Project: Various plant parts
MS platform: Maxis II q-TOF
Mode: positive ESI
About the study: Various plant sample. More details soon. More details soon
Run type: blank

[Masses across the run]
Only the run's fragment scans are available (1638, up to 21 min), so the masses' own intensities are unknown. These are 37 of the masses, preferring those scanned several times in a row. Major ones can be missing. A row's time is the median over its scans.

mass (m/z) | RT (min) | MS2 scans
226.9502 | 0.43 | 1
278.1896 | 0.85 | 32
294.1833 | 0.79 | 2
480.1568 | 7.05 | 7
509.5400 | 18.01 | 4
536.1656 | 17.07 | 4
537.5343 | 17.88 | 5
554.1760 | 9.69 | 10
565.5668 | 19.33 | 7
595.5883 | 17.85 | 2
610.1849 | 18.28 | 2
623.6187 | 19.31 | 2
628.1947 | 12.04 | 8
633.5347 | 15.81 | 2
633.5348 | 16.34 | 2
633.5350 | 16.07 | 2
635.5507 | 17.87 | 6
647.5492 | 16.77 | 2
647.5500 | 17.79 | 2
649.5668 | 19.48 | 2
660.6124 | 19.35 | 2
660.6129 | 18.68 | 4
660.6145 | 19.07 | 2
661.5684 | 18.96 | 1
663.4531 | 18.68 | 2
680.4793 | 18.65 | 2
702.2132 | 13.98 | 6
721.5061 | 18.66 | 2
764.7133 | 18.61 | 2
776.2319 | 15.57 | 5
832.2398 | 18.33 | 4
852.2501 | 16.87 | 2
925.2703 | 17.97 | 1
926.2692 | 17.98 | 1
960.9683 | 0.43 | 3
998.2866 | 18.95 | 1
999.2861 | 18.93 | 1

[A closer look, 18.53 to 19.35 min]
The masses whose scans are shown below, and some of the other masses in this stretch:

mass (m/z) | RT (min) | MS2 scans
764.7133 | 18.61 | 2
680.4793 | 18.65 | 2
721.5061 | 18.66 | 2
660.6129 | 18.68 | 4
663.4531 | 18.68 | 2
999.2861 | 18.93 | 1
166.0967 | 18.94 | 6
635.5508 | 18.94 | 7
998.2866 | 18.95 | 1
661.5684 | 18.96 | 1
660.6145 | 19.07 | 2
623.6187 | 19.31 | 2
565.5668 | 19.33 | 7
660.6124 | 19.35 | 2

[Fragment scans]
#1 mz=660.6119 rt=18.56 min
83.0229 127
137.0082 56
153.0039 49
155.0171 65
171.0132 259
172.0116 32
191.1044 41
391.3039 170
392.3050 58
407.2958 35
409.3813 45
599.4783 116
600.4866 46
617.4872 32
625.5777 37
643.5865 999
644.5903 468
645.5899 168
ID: Precursor loses NH3 to 643.5865. Low-mass fragments fit 83.0229 C3H3N2O+.

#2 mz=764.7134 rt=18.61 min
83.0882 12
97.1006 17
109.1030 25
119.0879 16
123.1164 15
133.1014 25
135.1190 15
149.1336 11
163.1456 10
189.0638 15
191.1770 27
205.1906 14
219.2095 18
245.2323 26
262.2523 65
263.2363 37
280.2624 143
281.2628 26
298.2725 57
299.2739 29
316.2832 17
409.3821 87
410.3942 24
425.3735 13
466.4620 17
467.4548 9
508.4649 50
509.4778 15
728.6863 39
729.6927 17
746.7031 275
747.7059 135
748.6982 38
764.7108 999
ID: A weak lead: Cer 48:2;O4, C48H93NO5, [M+H]+. Confidence 0.70.
Annotated peaks:
764.7108: precursor
746.7031: C48H92NO4+ (loss of H2O)
728.6863: C48H90NO3+ (loss of 2 H2O)
466.4620: C30H60NO2+
410.3942: C26H52NO2+
409.3821: C30H49+
316.2832: C18H38NO3+
299.2739: C22H35+
298.2725: C18H36NO2+
280.2624: C18H34NO+
263.2363: C18H31O+
262.2523: C18H32N+
219.2095: C16H27+
191.1770: C14H23+
133.1014: C10H13+
123.1164: C9H15+
97.1006: C7H13+

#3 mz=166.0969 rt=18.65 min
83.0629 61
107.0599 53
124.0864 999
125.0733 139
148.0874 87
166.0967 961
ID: Ion C8H12N3O+, likely [M+H]+ of C8H11N3O; structure open. Confidence 0.93. Class: Organonitrogen compounds. A better scan would help confirm this.
Annotated peaks:
166.0967: precursor
148.0874: C8H10N3+ (loss of H2O)
124.0864: C6H10N3+ (loss of C2H2O)
107.0599: C6H7N2+ (loss of C2H5NO)
Possible structures for C8H11N3O [M+H]+ (probability):
N-(2,5-dimethylpyrimidin-4-yl)acetamide, CC(=O)Nc1nc(C)ncc1C (in silico): 0.07
N-(2,6-dimethylpyrimidin-4-yl)acetamide, CC(=O)Nc1cc(C)nc(C)n1 (in silico): 0.06
N-(4,6-dimethylpyrimidin-2-yl)acetamide, CC(=O)Nc1nc(C)cc(C)n1: 0.05
not listed: 0.82

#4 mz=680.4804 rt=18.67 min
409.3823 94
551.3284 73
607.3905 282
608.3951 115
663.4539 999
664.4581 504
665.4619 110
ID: Ion formula probably C42H67NO4P+. This ion alone may not settle the call. Confidence 0.79.
Annotated peaks:
663.4539: C42H64O4P+ (loss of NH3)
607.3905: C38H56O4P+ (loss of C4H11N)
551.3284: C34H48O4P+
409.3823: C30H49+

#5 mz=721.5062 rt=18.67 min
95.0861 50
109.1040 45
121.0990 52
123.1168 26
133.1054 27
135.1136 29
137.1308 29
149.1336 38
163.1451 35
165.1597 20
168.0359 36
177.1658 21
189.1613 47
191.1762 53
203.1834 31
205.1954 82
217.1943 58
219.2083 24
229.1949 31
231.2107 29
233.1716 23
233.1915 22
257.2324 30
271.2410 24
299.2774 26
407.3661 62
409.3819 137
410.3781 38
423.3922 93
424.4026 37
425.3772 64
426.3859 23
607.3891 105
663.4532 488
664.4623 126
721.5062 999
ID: Low-mass fragments fit 149.1336 C11H17+, 95.0861 C7H11+.

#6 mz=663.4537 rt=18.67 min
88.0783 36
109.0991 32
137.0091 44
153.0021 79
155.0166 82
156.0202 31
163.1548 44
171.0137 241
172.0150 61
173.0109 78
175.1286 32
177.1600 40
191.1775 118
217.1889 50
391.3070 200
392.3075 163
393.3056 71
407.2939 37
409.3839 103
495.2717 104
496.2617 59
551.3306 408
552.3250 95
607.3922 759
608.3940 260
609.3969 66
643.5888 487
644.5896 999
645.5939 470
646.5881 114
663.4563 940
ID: Ion formula C42H64O4P+; adduct and structure open. A better scan would help confirm this.

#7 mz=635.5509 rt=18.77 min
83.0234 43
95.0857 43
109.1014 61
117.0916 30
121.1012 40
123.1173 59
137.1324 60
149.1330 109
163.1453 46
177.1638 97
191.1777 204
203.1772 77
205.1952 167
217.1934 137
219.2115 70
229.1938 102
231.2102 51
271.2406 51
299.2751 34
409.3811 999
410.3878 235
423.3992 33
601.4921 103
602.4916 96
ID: Low-mass fragments fit 149.1330 C11H17+, 123.1173 C9H15+.

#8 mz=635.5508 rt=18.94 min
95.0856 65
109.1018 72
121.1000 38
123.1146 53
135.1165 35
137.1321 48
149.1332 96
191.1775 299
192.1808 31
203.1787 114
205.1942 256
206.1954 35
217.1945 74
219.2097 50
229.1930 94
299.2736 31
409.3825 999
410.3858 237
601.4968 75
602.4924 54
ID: Low-mass fragments fit 149.1332 C11H17+, 109.1018 C8H13+.

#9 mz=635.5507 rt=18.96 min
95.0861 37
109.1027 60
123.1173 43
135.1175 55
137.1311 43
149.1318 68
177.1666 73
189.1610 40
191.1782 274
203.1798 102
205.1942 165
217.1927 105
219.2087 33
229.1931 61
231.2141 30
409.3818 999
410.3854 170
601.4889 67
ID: Low-mass fragments fit 135.1175 C10H15+, 109.1027 C8H13+.

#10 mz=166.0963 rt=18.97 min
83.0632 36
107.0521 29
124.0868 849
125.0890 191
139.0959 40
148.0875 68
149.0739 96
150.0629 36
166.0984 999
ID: Ion C8H12N3O+, likely [M+H]+ of C8H11N3O; structure open. A better scan would help confirm this. Confidence 0.80.
Annotated peaks:
166.0984: precursor
148.0875: C8H10N3+ (loss of H2O)
124.0868: C6H10N3+ (loss of C2H2O)
Possible structures for C8H11N3O [M+H]+ (probability):
N-(2,5-dimethylpyrimidin-4-yl)acetamide, CC(=O)Nc1nc(C)ncc1C (in silico): 0.07
CC(=O)Nc1cnc(C)nc1C (in silico): 0.03
CC(=O)Nc1nc(C)cnc1C (in silico): 0.03
not listed: 0.87

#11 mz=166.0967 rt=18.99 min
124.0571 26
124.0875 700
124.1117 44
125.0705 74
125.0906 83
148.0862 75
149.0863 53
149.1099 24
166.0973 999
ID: Ion C8H12N3O+, likely [M+H]+ of C8H11N3O; structure open. A better scan would help confirm this. Confidence 0.84.
Annotated peaks:
166.0973: precursor
148.0862: C8H10N3+ (loss of H2O)
125.0705: C6H9N2O+ (loss of C2H3N)
124.0875: C6H10N3+ (loss of C2H2O)
Possible structures for C8H11N3O [M+H]+ (probability):
N-(2,5-dimethylpyrimidin-4-yl)acetamide, CC(=O)Nc1nc(C)ncc1C (in silico): 0.08
CC(=O)Nc1cnc(C)nc1C (in silico): 0.04
CC(=O)Nc1nc(C)cnc1C (in silico): 0.03
not listed: 0.85

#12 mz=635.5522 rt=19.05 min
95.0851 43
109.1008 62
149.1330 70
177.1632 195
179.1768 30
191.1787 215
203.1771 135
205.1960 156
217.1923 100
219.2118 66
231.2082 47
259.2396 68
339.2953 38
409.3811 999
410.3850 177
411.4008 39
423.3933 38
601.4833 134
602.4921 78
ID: Tentative formulas, best first: C47H71+ 0.13; C42H71N2O2+ 0.08. Low-mass fragments fit 149.1330 C11H17+.

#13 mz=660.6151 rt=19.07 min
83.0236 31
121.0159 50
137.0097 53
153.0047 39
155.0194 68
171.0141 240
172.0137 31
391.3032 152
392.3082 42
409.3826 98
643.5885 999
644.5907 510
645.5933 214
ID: Tentative formulas, best first: C39H82NO6+ 0.62. If right, neutral C39H78O6, [M+NH4]+. Under C39H82NO6+: assigned ions: 643.5885 C39H79O6+, 391.3032 C21H43O6+. Precursor loses NH3 to 643.5885.

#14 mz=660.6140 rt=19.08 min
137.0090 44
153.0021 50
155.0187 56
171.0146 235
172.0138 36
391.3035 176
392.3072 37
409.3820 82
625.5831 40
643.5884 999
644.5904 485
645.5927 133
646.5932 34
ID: Tentative formulas, best first: C39H82NO6+ 0.78. If right, neutral C39H78O6, [M+NH4]+. Under C39H82NO6+: assigned ions: 643.5884 C39H79O6+, 391.3035 C21H43O6+, 137.0090 C3H5O6+. Precursor loses NH3 to 643.5884.

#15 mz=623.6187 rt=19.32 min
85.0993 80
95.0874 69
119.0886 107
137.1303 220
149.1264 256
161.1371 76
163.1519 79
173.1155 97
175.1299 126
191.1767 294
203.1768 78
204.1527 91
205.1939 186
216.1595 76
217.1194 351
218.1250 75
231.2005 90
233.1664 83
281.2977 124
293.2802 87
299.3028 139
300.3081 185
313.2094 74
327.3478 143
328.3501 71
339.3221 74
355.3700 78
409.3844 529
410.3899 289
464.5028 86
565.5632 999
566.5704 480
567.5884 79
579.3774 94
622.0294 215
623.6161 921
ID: Low-mass fragments fit 149.1264 C6H17N2O2+, 85.0993 C6H13+.

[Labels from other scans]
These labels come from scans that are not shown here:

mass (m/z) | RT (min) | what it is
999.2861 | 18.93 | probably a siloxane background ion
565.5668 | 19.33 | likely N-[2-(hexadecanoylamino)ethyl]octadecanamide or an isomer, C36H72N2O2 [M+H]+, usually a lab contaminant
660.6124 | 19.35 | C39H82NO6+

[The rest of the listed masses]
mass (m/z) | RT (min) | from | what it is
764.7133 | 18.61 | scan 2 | tentatively Cer 48:2;O4, C48H93NO5 [M+H]+
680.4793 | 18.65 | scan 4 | tentatively C42H67NO4P+
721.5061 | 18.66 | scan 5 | unlabelled
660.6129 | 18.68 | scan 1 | unlabelled
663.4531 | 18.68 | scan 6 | probably C42H64O4P+
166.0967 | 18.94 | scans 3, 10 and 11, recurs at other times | probably C8H11N3O [M+H]+ (perhaps background, or a peak's tail)
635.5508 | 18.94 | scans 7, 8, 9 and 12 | unlabelled
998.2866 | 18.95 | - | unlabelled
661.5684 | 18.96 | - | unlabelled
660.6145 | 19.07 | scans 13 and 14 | unlabelled
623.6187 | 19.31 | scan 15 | unlabelled